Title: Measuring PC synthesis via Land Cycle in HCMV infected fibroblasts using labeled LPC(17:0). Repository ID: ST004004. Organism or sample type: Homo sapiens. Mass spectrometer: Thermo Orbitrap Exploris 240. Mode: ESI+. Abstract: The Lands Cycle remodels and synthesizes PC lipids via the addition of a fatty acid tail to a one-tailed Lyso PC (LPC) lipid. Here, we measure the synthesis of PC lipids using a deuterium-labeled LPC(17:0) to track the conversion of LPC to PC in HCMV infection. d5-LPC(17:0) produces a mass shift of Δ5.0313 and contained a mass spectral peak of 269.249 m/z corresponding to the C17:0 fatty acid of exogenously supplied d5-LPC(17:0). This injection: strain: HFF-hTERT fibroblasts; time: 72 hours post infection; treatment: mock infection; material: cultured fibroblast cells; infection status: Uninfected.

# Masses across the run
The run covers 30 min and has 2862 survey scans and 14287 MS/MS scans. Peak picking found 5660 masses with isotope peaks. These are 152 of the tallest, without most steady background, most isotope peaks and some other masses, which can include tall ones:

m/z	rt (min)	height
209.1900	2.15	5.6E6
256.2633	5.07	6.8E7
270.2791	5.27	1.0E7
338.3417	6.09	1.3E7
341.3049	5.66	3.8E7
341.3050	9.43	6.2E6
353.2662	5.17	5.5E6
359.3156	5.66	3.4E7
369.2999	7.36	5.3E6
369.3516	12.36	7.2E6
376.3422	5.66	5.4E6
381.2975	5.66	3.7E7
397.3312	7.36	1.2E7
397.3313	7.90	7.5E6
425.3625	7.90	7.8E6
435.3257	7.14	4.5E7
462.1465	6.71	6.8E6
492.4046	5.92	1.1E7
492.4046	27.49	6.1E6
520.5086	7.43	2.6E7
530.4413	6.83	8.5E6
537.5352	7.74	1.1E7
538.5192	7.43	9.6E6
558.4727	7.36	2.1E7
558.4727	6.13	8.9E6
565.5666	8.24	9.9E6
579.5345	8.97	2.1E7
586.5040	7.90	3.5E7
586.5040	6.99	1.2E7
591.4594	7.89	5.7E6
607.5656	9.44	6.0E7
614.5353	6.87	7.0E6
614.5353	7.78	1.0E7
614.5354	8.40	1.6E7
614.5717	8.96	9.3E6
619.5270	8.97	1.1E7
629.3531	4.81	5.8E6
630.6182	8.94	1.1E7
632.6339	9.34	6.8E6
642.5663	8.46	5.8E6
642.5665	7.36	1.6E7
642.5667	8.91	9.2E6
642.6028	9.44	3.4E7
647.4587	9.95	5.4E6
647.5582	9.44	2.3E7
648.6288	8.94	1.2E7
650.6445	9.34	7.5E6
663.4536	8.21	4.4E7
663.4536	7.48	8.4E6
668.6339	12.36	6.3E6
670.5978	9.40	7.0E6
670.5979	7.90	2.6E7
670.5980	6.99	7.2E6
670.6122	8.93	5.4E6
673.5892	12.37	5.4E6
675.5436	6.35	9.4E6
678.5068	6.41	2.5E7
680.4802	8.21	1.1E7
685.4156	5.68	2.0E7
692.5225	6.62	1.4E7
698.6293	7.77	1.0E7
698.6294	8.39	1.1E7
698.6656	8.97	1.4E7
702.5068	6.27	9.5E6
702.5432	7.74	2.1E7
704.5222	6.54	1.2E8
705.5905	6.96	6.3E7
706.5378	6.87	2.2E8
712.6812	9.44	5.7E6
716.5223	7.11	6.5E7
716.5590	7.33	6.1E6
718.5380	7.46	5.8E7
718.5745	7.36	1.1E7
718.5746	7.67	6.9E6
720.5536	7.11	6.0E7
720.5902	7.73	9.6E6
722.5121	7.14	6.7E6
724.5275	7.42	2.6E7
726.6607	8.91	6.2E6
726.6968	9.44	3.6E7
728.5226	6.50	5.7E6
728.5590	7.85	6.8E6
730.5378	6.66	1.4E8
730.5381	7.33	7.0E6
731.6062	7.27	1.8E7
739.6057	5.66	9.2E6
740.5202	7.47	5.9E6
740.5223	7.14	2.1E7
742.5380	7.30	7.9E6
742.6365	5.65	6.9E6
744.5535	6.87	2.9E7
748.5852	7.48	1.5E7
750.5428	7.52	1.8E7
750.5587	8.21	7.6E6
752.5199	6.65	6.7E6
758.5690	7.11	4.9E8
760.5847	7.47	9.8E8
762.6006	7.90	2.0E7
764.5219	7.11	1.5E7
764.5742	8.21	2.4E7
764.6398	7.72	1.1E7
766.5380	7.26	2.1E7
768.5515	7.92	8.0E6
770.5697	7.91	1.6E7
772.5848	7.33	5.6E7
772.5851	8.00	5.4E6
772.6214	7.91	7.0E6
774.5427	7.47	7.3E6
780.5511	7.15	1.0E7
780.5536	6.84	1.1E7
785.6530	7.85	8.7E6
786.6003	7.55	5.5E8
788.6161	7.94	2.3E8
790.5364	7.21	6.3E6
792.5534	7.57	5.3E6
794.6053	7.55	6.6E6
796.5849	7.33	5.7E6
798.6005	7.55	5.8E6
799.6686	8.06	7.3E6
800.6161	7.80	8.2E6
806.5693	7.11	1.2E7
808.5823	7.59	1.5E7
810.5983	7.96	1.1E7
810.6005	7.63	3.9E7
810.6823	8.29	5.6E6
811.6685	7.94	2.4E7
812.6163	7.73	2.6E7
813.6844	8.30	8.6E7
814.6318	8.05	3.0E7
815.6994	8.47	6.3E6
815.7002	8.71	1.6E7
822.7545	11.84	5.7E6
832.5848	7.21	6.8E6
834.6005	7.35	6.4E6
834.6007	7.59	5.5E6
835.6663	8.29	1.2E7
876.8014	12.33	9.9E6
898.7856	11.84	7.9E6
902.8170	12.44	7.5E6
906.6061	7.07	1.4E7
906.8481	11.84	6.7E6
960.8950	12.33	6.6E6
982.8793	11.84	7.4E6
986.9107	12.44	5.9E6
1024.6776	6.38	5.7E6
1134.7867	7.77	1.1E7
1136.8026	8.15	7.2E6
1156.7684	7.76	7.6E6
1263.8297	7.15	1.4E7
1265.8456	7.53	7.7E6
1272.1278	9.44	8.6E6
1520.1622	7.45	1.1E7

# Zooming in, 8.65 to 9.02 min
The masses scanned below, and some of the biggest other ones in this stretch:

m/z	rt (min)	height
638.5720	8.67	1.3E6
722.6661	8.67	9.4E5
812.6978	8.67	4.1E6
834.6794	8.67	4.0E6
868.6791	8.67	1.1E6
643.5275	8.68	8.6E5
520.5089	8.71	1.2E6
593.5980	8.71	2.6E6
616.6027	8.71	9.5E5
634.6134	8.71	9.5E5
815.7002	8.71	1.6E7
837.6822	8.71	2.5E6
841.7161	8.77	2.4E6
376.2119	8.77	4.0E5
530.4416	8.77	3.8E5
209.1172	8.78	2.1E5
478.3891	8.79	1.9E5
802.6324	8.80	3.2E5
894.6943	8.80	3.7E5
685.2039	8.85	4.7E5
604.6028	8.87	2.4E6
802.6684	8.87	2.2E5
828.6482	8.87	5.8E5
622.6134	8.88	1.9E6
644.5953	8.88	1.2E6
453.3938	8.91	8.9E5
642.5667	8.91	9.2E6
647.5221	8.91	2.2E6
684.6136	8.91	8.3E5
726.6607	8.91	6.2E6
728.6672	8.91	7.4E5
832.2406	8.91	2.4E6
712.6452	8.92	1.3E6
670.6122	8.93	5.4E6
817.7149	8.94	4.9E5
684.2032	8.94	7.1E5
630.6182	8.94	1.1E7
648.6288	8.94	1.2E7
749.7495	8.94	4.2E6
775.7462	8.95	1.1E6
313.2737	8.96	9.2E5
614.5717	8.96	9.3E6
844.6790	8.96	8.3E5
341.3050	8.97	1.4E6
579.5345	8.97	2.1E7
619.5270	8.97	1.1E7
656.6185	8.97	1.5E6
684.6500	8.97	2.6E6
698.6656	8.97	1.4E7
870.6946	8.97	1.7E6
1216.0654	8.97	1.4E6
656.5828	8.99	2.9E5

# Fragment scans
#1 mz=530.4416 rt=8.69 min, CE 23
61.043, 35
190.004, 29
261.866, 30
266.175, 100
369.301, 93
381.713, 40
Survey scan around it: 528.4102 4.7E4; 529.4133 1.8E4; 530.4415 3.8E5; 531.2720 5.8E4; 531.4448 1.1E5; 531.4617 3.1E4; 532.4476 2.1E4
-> Ion formula probably C30H60NO6+. Estimated probability 0.63.
Fragment ions:
- 266.175 C15H24NO3+
- 369.301 C22H41O4+

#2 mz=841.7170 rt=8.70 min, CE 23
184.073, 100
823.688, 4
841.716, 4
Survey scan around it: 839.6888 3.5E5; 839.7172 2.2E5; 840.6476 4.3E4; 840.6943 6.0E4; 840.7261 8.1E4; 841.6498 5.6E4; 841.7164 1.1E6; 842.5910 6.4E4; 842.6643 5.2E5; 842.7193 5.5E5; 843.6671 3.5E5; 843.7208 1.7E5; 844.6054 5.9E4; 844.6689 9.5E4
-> Lipid SM 44:2;O2 (C49H97N2O6P, [M+H]+); chains and positions are not fixed. Estimated probability 1.00.
Fragment ions:
- 184.073 C5H15NO4P+
- 841.716 C49H98N2O6P+ (precursor)

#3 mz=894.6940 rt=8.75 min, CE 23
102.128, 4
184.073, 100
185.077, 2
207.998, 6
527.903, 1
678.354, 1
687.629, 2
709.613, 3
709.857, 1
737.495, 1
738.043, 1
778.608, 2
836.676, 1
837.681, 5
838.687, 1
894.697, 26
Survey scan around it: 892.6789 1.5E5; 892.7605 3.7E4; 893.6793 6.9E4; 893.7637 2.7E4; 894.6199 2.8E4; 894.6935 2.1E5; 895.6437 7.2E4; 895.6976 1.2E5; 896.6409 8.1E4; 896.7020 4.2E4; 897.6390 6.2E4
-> Fragments are those of a phosphatidylcholine. Mass fits PC 44:4, C52H96NO8P, as [M+H]+. Sum composition; the individual chains are not resolved.
Fragment ions:
- 184.073 C5H15NO4P+
- 894.697 C52H97NO8P+ (precursor)

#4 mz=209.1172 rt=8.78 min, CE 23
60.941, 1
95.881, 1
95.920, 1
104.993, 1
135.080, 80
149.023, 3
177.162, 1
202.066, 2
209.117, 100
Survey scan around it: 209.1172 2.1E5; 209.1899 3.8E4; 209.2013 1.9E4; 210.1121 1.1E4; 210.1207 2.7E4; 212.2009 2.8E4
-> C12H17O3+; most likely C12H16O3 as [M+H]+. No structure assigned. Estimated probability 0.77.
Fragment ions:
- 135.080 C9H11O+ (C3H6O2 lost)
- 209.117 C12H17O3+ (precursor)

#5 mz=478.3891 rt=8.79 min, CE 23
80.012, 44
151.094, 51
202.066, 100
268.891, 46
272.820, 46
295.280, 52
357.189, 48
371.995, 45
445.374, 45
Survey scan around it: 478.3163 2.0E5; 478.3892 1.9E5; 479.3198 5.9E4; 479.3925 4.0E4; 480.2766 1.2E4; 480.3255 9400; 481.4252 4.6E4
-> Ion formula probably C29H52NO4+. This scan alone may not settle the call. Some main peaks are unassigned, so the spectrum may be mixed. The spectrum may be mixed.

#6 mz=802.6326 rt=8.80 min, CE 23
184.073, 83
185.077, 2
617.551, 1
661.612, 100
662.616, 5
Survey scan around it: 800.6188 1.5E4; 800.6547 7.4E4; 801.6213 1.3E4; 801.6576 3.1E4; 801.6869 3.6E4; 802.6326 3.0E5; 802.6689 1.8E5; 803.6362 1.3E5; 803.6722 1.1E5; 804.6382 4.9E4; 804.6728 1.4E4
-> The ion is C45H89NO8P+. Estimated probability 0.99.
Fragment ions:
- 184.073 C5H15NO4P+
- 661.612 C43H81O4+

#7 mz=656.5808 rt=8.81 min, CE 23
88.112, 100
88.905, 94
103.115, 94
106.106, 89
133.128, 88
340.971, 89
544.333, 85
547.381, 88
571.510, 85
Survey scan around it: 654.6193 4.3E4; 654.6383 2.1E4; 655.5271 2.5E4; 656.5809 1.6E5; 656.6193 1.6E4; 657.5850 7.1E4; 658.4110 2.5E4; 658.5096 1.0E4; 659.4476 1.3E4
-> Ion formula probably C39H78NO6+. This scan alone may not settle the call.

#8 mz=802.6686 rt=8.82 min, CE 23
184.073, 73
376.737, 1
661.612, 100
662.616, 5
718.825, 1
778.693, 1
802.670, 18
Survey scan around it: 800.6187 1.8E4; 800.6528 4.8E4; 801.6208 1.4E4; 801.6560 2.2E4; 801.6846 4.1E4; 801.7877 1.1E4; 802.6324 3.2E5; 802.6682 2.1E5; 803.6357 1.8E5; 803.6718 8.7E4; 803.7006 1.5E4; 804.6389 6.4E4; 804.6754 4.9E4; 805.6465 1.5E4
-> Probably PC O-38:1, C46H92NO7P, as [M+H]+. This scan alone may not settle the call. Estimated probability 0.83. The spectrum may be mixed.
Fragment ions:
- 184.073 C5H15NO4P+
- 661.612 C43H81O4+
- 802.670 C46H93NO7P+ (precursor)

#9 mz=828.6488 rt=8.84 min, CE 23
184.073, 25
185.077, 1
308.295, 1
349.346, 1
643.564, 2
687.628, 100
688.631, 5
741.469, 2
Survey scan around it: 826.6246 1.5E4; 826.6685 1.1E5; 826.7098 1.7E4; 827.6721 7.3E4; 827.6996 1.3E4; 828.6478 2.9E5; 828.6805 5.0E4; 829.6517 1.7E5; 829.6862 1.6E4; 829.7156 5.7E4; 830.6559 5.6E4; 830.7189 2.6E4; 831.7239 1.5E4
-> The ion is C47H91NO8P+. Estimated probability 0.99.
Fragment ions:
- 184.073 C5H15NO4P+
- 687.628 C45H83O4+

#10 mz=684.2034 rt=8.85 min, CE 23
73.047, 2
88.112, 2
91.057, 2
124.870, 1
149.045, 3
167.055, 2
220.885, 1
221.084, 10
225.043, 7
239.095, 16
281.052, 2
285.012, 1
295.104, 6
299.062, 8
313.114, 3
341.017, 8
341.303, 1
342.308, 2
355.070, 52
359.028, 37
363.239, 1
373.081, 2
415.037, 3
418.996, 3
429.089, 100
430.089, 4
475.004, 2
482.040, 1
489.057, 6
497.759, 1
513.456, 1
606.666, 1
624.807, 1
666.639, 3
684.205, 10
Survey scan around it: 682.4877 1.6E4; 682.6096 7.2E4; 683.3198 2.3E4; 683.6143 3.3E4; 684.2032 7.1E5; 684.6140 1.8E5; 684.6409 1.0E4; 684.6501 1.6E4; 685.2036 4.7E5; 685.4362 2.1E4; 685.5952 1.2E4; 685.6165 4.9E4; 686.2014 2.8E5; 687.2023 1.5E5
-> Likely siloxane background ion. Estimated probability 0.95.

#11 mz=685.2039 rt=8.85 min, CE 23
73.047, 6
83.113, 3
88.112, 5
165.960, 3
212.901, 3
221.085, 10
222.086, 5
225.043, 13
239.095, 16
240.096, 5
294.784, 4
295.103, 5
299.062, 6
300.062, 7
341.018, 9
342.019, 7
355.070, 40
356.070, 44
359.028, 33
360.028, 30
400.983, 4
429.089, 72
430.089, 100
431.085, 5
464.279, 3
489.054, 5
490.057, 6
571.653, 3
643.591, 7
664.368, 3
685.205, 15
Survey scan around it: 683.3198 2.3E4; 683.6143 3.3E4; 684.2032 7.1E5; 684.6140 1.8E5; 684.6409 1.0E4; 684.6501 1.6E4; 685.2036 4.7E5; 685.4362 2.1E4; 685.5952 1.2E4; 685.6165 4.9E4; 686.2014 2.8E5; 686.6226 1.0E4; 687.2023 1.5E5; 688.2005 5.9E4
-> Likely siloxane background ion. Estimated probability 0.95.

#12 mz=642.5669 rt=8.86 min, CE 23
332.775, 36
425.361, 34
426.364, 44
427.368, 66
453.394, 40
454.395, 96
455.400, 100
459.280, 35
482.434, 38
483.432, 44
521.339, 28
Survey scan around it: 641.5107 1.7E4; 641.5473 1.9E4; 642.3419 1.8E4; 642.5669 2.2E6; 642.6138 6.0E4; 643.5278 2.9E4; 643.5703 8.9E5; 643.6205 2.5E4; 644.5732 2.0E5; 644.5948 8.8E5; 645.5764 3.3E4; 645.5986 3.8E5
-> The ion is C38H76NO6+. This scan alone may not settle the call.

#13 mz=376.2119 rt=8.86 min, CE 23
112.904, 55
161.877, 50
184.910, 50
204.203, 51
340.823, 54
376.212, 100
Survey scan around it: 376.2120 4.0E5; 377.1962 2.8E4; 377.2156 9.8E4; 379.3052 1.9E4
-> Ion formula probably C21H30NO5+. This scan alone may not settle the call. Some main peaks are unassigned, so the spectrum may be mixed.

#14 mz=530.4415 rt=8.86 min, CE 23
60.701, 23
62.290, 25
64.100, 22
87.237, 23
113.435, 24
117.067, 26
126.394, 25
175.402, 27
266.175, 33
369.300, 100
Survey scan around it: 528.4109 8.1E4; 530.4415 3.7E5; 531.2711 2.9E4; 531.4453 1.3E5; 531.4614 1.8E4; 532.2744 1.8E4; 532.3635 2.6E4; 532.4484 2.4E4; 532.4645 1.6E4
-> Ion formula probably C30H60NO6+. Some main peaks are unassigned, so the spectrum may be mixed.

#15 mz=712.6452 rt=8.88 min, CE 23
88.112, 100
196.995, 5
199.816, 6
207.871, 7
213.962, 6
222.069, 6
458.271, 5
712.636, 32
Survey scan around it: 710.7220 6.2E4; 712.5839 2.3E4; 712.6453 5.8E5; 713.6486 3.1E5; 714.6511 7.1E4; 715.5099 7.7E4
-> Ion formula probably C43H86NO6+. This scan alone may not settle the call. Estimated probability 0.81.

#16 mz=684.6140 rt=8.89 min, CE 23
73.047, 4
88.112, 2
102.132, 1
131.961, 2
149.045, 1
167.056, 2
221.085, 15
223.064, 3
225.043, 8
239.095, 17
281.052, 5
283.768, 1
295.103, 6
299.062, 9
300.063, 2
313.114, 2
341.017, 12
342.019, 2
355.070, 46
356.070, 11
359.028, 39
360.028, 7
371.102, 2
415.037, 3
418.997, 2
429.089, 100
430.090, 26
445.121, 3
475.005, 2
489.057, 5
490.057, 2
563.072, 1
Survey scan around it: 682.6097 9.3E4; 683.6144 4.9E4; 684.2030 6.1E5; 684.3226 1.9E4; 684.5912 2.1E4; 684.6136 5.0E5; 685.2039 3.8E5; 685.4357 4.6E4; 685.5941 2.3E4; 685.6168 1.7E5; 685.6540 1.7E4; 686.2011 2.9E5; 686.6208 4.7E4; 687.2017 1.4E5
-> Likely siloxane background ion. Estimated probability 0.95. The spectrum may be mixed.

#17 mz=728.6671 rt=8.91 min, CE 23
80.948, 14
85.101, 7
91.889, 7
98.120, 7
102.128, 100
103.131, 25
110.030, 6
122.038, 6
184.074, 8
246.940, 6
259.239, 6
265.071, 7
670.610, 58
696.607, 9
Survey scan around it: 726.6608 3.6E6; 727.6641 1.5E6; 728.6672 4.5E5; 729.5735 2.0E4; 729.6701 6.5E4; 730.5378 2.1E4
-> Ion formula probably C44H88NO6+. What was isolated is the M+2 isotope of that ion. Estimated probability 0.62.

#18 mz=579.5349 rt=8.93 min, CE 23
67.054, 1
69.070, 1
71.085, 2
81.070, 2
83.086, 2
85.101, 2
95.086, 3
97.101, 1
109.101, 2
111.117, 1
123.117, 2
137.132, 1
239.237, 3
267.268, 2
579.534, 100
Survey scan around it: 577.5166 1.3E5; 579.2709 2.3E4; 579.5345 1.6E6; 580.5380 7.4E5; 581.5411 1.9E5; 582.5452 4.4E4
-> The ion is C37H71O4+. Estimated probability 0.99.
Fragment ions:
- 67.054 C5H7+
- 69.070 C5H9+
- 71.085 C5H11+
- 81.070 C6H9+
- 83.086 C6H11+
- 85.101 C6H13+
- 95.086 C7H11+
- 97.101 C7H13+
- 109.101 C8H13+
- 111.117 C8H15+
- 123.117 C9H15+
- 137.132 C10H17+
- 239.237 C16H31O+
- 267.268 C18H35O+
- 579.534 C37H71O4+ (precursor)

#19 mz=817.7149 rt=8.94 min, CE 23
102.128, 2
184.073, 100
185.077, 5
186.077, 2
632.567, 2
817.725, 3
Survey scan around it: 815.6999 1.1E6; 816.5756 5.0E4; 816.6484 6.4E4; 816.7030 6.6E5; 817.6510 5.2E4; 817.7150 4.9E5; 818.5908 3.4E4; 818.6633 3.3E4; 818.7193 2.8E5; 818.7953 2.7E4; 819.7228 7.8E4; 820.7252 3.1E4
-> sphingomyelin; SM 42:0;O2; C47H97N2O6P; [M+H]+.
Fragment ions:
- 184.073 C5H15NO4P+

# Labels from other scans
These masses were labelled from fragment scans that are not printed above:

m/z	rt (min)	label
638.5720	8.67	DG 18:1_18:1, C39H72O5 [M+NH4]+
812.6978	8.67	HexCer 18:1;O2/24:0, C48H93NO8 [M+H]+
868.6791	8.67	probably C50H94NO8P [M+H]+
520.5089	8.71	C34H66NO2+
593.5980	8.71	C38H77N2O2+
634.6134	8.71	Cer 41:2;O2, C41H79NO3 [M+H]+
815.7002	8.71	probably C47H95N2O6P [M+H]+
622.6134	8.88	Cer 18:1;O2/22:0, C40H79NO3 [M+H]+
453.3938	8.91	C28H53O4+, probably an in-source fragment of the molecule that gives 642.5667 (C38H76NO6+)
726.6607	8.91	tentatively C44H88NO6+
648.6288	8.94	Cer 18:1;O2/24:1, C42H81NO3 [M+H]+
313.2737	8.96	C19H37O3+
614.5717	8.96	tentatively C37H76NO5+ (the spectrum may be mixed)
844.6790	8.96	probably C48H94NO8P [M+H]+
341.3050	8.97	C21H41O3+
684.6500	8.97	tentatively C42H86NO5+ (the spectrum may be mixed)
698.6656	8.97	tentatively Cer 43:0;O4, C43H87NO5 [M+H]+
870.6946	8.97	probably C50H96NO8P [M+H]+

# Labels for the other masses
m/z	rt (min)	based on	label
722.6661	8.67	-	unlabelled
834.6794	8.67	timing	probably [M+Na]+ of the molecule that gives 812.6978 (HexCer 18:1;O2/24:0)
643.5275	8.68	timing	probably [M+Na]+ of the molecule that gives 638.5720 (DG 18:1_18:1)
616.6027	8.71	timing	probably [M+H-H2O]+ of the molecule that gives 634.6134 (Cer 41:2;O2)
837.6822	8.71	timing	probably [M+Na]+ of the molecule that gives 815.7002 (C47H95N2O6P)
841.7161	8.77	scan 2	SM 44:2;O2, C49H97N2O6P [M+H]+
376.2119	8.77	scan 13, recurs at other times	tentatively C21H30NO5+ (the spectrum may be mixed) (perhaps background, or a peak's tail)
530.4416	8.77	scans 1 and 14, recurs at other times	tentatively C30H60NO6+ (perhaps background, or a peak's tail)
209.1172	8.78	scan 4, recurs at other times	probably C12H16O3 [M+H]+ (perhaps background, or a peak's tail)
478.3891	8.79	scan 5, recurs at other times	tentatively C29H52NO4+ (the spectrum may be mixed) (perhaps background, or a peak's tail)
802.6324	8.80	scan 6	C45H89NO8P+
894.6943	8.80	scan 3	PC 44:4, C52H96NO8P [M+H]+
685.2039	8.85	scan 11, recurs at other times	probably a siloxane background ion (perhaps background, or a peak's tail)
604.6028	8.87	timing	probably [M+H-H2O]+ of the molecule that gives 622.6134 (Cer 18:1;O2/22:0)
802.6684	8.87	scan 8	likely PC O-38:1, C46H92NO7P [M+H]+ (the spectrum may be mixed)
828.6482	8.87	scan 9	C47H91NO8P+
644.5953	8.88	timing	probably [M+Na]+ of the molecule that gives 622.6134 (Cer 18:1;O2/22:0)
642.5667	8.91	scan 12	probably C38H76NO6+
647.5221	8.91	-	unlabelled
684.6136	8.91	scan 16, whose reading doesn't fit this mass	unlabelled
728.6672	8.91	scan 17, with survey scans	probably an isotope peak of 726.6607
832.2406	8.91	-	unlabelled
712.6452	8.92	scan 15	tentatively C43H86NO6+
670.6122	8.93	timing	probably [M+Na]+ of the molecule that gives 648.6288 (Cer 18:1;O2/24:1)
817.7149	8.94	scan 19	SM 42:0;O2, C47H97N2O6P [M+H]+
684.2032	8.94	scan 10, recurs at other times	probably a siloxane background ion (perhaps background, or a peak's tail)
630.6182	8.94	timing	probably [M+H-H2O]+ of the molecule that gives 648.6288 (Cer 18:1;O2/24:1)
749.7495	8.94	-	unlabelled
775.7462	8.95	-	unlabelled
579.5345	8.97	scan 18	C37H71O4+
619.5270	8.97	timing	probably [M+Na]+ of the molecule that gives 614.5717 (tentatively C37H72O5)
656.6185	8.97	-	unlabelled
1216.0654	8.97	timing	probably [2M+Na]+ of the molecule that gives 614.5717 (tentatively C37H72O5)
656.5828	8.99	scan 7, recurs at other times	tentatively C39H78NO6+ (perhaps background, or a peak's tail)

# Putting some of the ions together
- At 8.67 min, 2 masses probably come from one molecule, HexCer 18:1;O2/24:0 (C48H93NO8): 812.6978 [M+H]+ and 834.6794 [M+Na]+.
- At 8.67 min, 2 masses probably come from one molecule, DG 18:1_18:1 (C39H72O5): 638.5720 [M+NH4]+ and 643.5275 [M+Na]+.
- At 8.71 min, 2 masses probably come from one molecule, Cer 41:2;O2 (C41H79NO3): 634.6134 [M+H]+ and 616.6027 [M+H-H2O]+.
- At 8.71 min, 2 masses probably come from one molecule, C47H95N2O6P: 815.7002 [M+H]+ and 837.6822 [M+Na]+.
- At 8.88 min, 3 masses probably come from one molecule, Cer 18:1;O2/22:0 (C40H79NO3): 622.6134 [M+H]+, 644.5953 [M+Na]+ and 604.6028 [M+H-H2O]+.
- At 8.94 min, 3 masses probably come from one molecule, Cer 18:1;O2/24:1 (C42H81NO3): 648.6288 [M+H]+, 670.6122 [M+Na]+ and 630.6182 [M+H-H2O]+.
- At 8.96 min, 3 masses probably come from one molecule, C37H72O5: 614.5717 [M+NH4]+, 619.5270 [M+Na]+ and 1216.0654 [2M+Na]+.